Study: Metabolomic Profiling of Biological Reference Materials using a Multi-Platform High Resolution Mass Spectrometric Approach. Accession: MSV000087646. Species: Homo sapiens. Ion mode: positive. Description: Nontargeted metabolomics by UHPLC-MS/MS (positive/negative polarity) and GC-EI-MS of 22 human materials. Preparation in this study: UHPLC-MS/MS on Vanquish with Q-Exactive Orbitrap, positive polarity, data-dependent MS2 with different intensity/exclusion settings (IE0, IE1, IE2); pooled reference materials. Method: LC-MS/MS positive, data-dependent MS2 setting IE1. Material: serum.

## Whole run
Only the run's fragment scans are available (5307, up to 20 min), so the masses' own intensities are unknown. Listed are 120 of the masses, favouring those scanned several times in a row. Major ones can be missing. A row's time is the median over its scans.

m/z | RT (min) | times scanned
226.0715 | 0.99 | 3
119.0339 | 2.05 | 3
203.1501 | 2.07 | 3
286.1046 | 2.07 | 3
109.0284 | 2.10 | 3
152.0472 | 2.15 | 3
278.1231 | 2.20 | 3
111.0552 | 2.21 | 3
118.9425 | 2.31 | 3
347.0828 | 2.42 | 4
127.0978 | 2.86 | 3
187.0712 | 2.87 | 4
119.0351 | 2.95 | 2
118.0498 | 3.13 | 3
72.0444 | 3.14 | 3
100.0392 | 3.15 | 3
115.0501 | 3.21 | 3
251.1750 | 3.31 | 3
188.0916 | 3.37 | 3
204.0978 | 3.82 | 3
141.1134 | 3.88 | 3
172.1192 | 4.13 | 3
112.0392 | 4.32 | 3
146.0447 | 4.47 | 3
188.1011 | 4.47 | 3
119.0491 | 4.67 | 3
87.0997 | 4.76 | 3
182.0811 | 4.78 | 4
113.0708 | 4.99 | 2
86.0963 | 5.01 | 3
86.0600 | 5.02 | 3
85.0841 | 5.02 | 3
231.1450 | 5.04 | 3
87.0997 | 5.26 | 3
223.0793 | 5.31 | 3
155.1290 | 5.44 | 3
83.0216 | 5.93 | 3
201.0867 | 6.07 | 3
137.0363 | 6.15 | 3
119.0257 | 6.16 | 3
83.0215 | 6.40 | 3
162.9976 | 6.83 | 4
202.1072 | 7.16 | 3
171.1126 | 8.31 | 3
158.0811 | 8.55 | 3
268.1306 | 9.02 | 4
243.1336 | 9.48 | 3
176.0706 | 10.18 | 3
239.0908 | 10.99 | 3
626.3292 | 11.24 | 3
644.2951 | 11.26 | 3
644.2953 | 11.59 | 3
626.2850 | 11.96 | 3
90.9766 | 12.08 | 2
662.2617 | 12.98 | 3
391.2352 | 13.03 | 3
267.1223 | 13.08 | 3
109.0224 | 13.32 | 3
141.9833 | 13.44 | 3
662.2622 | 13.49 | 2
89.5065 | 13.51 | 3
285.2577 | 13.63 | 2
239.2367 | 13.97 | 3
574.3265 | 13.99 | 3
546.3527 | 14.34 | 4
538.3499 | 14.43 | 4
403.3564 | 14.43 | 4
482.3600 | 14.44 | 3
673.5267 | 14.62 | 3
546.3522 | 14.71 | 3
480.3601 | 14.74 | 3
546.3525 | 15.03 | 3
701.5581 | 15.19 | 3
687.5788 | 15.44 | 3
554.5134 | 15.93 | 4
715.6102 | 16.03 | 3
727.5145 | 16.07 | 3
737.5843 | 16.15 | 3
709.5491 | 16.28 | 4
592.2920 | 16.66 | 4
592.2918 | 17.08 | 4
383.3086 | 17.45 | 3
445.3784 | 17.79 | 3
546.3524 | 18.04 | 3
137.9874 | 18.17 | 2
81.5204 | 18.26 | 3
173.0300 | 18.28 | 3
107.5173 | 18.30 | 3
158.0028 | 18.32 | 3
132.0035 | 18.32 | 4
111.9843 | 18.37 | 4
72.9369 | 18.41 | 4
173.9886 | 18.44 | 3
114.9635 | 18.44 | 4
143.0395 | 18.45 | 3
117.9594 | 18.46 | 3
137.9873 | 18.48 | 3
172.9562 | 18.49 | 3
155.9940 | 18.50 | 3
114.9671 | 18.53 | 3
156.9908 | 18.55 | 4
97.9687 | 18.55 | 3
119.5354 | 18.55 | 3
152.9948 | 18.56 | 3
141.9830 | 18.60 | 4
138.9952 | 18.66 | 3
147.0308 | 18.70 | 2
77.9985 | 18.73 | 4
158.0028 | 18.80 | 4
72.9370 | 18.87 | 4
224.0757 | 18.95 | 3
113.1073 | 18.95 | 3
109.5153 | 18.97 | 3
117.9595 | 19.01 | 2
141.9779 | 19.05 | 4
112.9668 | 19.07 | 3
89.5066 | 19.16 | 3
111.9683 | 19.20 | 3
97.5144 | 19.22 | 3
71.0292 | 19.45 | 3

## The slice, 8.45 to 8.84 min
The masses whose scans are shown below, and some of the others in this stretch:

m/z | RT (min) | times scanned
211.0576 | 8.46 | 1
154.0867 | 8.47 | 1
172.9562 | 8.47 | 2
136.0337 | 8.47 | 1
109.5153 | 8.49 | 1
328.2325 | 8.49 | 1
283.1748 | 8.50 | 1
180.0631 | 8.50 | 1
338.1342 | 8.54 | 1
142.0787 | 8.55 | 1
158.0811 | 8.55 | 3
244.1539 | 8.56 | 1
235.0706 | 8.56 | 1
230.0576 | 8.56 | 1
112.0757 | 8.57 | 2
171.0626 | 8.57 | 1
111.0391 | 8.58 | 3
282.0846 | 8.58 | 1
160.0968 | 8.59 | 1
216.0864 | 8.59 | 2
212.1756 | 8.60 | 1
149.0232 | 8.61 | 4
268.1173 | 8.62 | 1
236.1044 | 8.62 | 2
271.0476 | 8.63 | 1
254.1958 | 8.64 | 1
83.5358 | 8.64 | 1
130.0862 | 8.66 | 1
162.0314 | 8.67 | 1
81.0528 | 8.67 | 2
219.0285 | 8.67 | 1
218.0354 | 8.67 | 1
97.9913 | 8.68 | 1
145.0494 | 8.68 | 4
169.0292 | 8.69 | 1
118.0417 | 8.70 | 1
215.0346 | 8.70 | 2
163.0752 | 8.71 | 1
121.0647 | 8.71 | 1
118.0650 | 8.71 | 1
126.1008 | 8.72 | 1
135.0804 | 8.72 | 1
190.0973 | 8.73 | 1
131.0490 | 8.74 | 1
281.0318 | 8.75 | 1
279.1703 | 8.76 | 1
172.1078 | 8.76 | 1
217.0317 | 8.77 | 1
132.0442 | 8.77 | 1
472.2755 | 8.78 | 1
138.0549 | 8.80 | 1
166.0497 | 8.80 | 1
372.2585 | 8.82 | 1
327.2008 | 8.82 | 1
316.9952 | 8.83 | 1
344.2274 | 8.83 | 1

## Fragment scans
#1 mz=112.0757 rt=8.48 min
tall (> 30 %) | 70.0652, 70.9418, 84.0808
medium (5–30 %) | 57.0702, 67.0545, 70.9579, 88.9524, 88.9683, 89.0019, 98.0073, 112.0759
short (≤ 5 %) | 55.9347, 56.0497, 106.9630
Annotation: Ion formula C6H10NO+; adduct and structure open. Confidence 1.00.
Chance of each structure for C6H11NO2 [M+H-H2O]+:
  Pipecolic acid, O=C(O)C1CCCCN1: 0.13
  4-iminohexanoic acid, CCC(=N)CCC(=O)O: 0.04
  other: 0.83
Peak assignments:
  57.0702: C4H9+
  67.0545: C5H7+
  70.0652: C4H8N+
  84.0808: C5H10N+
  112.0759: precursor

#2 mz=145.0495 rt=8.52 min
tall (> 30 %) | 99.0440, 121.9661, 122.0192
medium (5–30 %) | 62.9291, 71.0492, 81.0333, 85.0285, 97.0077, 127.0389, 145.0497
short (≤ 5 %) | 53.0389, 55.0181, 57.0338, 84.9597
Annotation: Ion formula C6H9O4+; adduct and structure open.

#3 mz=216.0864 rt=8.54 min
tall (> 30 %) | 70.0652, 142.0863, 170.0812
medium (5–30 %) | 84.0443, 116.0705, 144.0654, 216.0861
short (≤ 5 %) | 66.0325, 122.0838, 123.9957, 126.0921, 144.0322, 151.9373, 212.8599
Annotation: Likely formula C9H13NO5 ([M+H]+, ion C9H14NO5+). Confidence 0.98. Likely class: Carboxylic acids and derivatives.
Chance of each structure for C9H13NO5 [M+H]+:
  Succinyl-L-proline, O=C(O)CCC(=O)N1CCCC1C(=O)O: 0.27
  1-(2-carboxypropanoyl)pyrrolidine-2-carboxylic acid, CC(C(=O)O)C(=O)N1CCCC1C(=O)O (in silico): 0.05
  CC(O)C(=O)C(=O)N1CCCC1C(=O)O (in silico): 0.05
  other: 0.63
Peak assignments:
  70.0652: C4H8N+
  84.0443: C4H6NO+
  116.0705: C5H10NO2+
  142.0863: C7H12NO2+
  144.0654: C6H10NO3+
  170.0812: C8H12NO3+
  216.0861: precursor

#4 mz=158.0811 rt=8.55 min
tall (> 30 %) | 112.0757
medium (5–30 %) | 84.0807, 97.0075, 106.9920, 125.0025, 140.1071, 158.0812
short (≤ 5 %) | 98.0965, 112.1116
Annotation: Ion formula C7H12NO3+; adduct and structure open. Confidence 1.00. Likely class: Carboxylic acids and derivatives.
Chance of each structure:
  2-aminoheptanedioic acid, NC(CCCCC(=O)O)C(=O)O as [M+H-H2O]+: 0.19
  5-methyl-6-oxopiperidine-2-carboxylic acid, CC1CCC(C(=O)O)NC1=O as [M+H]+: 0.05
  other: 0.76
Peak assignments:
  84.0807: C5H10N+
  112.0757: C6H10NO+
  158.0812: precursor

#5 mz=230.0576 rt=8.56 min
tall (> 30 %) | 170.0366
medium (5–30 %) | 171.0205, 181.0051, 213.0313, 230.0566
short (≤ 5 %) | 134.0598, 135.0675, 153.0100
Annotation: Tentatively methyl (2S)-2-amino-3-(3-chloro-4-hydroxyphenyl)propanoate, COC(=O)C(N)Cc1ccc(O)c(Cl)c1 or a related isomer (C10H12ClNO3, [M+H]+). Confidence 0.51.
Chance of each structure for C10H12ClNO3 [M+H]+:
  methyl (2S)-2-amino-3-(3-chloro-4-hydroxyphenyl)propanoate, COC(=O)C(N)Cc1ccc(O)c(Cl)c1: 0.41
  other: 0.59
Peak assignments:
  170.0366: C8H9ClNO+
  171.0205: C8H8ClO2+
  181.0051: C9H6ClO2+
  213.0313: C10H10ClO3+
  230.0566: precursor

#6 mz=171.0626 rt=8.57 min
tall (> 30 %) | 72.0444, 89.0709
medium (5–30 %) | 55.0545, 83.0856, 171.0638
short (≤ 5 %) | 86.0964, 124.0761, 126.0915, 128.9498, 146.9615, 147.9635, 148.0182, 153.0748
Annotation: Ion formula probably C6H12NaO4+.

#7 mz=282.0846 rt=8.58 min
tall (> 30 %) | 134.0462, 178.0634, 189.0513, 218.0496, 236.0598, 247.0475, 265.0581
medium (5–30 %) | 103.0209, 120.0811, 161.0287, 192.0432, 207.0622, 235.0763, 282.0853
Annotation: Precursor loses NH3 to 265.0581, H2O + NH3 to 247.0475. Low-mass fragments fit 134.0462 C5H4N5+, 120.0811 C8H10N+.

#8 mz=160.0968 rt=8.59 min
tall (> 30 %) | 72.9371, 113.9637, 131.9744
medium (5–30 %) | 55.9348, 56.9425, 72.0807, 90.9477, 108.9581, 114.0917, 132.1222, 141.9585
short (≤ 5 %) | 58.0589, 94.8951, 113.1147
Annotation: Ion formula C7H14NO3+; adduct and structure open. A better scan would help confirm this. Much of the strong signal is not assigned to this ion.

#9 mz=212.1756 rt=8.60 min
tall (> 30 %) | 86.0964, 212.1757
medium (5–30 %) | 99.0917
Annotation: Likely formula C11H21N3O ([M+H]+, ion C11H22N3O+). Confidence 0.85.
Peak assignments:
  86.0964: C5H12N+
  99.0917: C5H11N2+
  212.1757: precursor

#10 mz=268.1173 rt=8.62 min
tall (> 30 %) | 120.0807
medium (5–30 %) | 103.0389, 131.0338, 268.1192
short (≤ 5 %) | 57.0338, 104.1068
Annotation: The ion is best explained as C13H18NO5+.
Peak assignments:
  103.0389: C4H7O3+
  120.0807: C8H10N+
  131.0338: C5H7O4+
  268.1192: precursor

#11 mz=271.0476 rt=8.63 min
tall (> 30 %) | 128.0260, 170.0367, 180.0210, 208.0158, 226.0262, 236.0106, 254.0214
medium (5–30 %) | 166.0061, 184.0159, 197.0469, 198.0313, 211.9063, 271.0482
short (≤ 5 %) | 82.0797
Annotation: Likely formula C11H11ClN2O4 ([M+H]+, ion C11H12ClN2O4+). Confidence 0.99. Likely class: Organooxygen compounds.
Chance of each structure for C11H11ClN2O4 [M+H]+:
  NC(CC(=O)c1ccc(Cl)cc1NC=O)C(=O)O (in silico): 0.19
  other: 0.81
Peak assignments:
  128.0260: C6H7ClN+
  166.0061: C8H5ClNO+
  170.0367: C8H9ClNO+
  180.0210: C9H7ClNO+
  184.0159: C8H7ClNO2+
  197.0469: C9H10ClN2O+
  198.0313: C9H9ClNO2+
  208.0158: C10H7ClNO2+
  226.0262: C10H9ClNO3+
  236.0106: C11H7ClNO3+
  254.0214: C11H9ClNO4+
  271.0482: precursor

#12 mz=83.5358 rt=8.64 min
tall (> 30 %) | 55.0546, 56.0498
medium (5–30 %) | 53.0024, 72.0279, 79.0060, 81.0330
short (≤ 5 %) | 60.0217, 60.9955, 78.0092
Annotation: Not annotated.

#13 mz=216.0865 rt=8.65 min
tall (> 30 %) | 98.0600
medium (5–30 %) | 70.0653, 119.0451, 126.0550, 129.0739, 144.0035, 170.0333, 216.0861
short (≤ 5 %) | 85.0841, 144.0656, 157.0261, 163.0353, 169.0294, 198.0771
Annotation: Ion formula C9H14NO5+; adduct and structure open. Confidence 0.93.
Peak assignments:
  70.0653: C4H8N+
  98.0600: C5H8NO+
  126.0550: C6H8NO2+
  216.0861: precursor

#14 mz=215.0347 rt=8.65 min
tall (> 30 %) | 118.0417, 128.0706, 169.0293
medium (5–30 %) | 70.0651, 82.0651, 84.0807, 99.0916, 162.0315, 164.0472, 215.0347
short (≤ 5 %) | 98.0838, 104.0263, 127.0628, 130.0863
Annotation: Likely formula C6H12Cl2N2O2 ([M+H]+, ion C6H13Cl2N2O2+). Confidence 0.88.
Chance of each structure for C6H12Cl2N2O2 [M+H]+:
  2,6-bis(chloroamino)hexanoic acid, O=C(O)C(CCCCNCl)NCl: 0.53
  2-amino-6-(dichloroamino)hexanoic acid, NC(CCCCN(Cl)Cl)C(=O)O: 0.16
  other: 0.31
Peak assignments:
  70.0651: C4H8N+
  82.0651: C5H8N+
  84.0807: C5H10N+
  99.0916: C5H11N2+
  118.0417: C5H9ClN+
  164.0472: C6H11ClNO2+
  169.0293: C5H11Cl2N2+
  215.0347: precursor

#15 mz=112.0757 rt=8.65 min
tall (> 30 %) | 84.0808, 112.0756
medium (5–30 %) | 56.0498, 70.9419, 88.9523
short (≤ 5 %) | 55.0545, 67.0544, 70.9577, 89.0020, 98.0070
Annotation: Ion formula C6H10NO+; adduct and structure open. Confidence 1.00.
Chance of each structure for C6H11NO2 [M+H-H2O]+:
  Pipecolic acid, O=C(O)C1CCCCN1: 0.06
  4-iminohexanoic acid, CCC(=N)CCC(=O)O: 0.04
  other: 0.90
Peak assignments:
  56.0498: C3H6N+
  84.0808: C5H10N+
  112.0756: precursor

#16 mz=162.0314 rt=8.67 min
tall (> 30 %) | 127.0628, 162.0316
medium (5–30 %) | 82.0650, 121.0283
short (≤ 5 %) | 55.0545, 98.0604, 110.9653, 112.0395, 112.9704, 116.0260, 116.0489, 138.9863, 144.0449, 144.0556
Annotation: Ion formula probably C6H9ClNO2+. Possibly formed in the source. Confidence 0.79.
Peak assignments:
  82.0650: C5H8N+
  98.0604: C5H8NO+
  116.0260: C5H7ClN+
  162.0316: precursor

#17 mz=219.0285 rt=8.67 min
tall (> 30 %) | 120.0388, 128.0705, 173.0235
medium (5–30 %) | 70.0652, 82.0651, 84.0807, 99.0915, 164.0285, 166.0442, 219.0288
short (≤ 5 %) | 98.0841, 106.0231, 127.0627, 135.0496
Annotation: Precursor loses CH2O2 to 173.0235. Low-mass fragments fit 70.0652 C4H8N+.

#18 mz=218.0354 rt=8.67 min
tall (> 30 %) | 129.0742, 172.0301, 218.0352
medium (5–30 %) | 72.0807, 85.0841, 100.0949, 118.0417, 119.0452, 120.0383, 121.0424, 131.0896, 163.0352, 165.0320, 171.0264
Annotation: Precursor loses CH2O2 to 172.0301.

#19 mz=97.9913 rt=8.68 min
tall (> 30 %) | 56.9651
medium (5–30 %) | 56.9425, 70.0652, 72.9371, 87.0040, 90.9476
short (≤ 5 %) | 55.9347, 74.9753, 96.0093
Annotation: Likely inorganic or metal-containing ion. Confidence 0.80.

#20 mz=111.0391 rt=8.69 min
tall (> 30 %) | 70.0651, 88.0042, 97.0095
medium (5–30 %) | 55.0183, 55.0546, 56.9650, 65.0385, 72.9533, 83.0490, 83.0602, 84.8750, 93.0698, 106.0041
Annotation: Unassigned.

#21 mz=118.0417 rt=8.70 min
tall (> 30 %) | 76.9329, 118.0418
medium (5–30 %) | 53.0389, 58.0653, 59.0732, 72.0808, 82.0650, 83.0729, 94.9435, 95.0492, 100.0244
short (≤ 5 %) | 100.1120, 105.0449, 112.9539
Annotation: Ion formula C5H9ClN+; adduct and structure open. Possibly formed in the source.

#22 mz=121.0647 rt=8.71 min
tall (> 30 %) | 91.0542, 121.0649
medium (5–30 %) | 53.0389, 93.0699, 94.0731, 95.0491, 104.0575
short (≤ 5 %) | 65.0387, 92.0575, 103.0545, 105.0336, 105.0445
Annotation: Ion formula C8H9O+; adduct and structure open. Confidence 1.00.
Peak assignments:
  53.0389: C4H5+
  91.0542: C7H7+
  93.0699: C7H9+
  95.0491: C6H7O+
  103.0545: C8H7+
  105.0336: C7H5O+
  121.0649: precursor

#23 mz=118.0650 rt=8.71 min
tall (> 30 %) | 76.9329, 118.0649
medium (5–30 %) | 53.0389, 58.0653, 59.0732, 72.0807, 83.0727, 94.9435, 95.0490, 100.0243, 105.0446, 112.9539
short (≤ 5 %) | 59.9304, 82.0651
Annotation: Ion formula C8H8N+; adduct and structure open.

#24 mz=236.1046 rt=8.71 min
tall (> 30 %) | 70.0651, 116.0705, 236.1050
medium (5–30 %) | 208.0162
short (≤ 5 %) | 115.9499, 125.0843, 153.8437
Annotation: Low-mass fragments fit 116.0705 C5H10NO2+, 70.0651 C4H8N+.

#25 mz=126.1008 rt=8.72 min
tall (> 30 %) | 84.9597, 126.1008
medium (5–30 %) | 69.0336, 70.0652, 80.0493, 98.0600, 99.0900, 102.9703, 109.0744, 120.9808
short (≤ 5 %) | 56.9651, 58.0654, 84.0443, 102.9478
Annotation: Precursor loses NH3 to 109.0744, HCN to 99.0900. Low-mass fragments fit 80.0493 C5H6N+, 70.0652 C4H8N+.

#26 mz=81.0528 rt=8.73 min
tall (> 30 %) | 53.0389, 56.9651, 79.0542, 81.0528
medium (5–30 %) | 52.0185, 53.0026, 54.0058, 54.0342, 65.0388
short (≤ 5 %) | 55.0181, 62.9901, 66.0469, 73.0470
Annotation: No confident match or formula.

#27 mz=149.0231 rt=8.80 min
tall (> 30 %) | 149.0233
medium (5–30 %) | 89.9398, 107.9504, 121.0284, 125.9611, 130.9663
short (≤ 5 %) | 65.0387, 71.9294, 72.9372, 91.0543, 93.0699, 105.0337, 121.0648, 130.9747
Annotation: Likely inorganic or metal-containing ion. Confidence 0.80.

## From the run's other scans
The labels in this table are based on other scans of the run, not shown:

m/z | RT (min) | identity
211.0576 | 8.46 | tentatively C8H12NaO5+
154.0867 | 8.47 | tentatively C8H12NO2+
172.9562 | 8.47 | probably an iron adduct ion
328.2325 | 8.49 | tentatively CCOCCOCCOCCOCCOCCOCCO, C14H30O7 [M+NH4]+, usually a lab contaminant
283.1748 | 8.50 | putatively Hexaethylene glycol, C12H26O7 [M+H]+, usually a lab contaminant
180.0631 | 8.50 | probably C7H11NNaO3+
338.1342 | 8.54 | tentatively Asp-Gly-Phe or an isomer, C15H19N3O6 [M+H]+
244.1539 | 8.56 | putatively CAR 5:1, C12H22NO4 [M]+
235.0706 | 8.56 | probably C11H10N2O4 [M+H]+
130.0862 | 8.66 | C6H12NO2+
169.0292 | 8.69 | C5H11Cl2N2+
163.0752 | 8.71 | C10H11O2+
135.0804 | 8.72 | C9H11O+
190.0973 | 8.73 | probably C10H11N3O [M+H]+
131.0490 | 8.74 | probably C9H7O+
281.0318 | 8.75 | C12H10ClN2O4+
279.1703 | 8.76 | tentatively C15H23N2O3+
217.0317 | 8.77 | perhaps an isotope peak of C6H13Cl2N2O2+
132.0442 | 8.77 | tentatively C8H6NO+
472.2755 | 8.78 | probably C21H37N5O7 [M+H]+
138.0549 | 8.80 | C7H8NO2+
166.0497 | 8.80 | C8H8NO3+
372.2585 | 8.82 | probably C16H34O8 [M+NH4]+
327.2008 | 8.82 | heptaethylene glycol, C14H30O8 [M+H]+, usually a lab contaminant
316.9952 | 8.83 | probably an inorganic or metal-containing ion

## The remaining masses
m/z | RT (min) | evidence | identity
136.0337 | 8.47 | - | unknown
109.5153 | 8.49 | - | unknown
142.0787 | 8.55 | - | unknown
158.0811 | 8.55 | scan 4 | C7H12NO3+
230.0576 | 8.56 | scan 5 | tentatively methyl (2S)-2-amino-3-(3-chloro-4-hydroxyphenyl)propanoate or an isomer, C10H12ClNO3 [M+H]+
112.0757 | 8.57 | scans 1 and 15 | C6H10NO+
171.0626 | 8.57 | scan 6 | tentatively C6H12NaO4+
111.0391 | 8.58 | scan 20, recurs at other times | unknown (perhaps background, or a peak's tail)
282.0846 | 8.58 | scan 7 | unknown
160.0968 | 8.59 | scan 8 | probably C7H14NO3+ (the spectrum may be mixed)
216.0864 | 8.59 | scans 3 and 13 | probably C9H13NO5 [M+H]+
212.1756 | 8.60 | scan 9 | probably C11H21N3O [M+H]+
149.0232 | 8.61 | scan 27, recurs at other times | probably an inorganic or metal-containing ion (perhaps background, or a peak's tail)
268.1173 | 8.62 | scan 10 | C13H18NO5+
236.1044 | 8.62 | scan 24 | unknown
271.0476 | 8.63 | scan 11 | probably C11H11ClN2O4 [M+H]+
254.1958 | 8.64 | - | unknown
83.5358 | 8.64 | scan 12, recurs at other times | unknown (perhaps background, or a peak's tail)
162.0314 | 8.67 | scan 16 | tentatively C6H9ClNO2+
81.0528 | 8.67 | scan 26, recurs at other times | unknown (perhaps background, or a peak's tail)
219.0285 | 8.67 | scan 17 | unknown
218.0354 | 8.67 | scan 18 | unknown
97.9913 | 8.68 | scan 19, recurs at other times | probably an inorganic or metal-containing ion (perhaps background, or a peak's tail)
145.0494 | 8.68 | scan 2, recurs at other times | probably C6H9O4+ (perhaps background, or a peak's tail)
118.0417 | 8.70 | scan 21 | probably C5H9ClN+
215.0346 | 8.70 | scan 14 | probably C6H12Cl2N2O2 [M+H]+
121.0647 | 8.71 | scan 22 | C8H9O+
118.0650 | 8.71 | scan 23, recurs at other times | probably C8H8N+ (perhaps background, or a peak's tail)
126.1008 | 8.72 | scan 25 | unknown
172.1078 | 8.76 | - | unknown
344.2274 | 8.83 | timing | probably [M+NH4]+ of the molecule that gives 327.2008 (heptaethylene glycol), usually a lab contaminant

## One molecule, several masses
- At 8.82 min, 2 masses probably come from one molecule, heptaethylene glycol (C14H30O8), usually a lab contaminant: 327.2008 [M+H]+ and 344.2274 [M+NH4]+.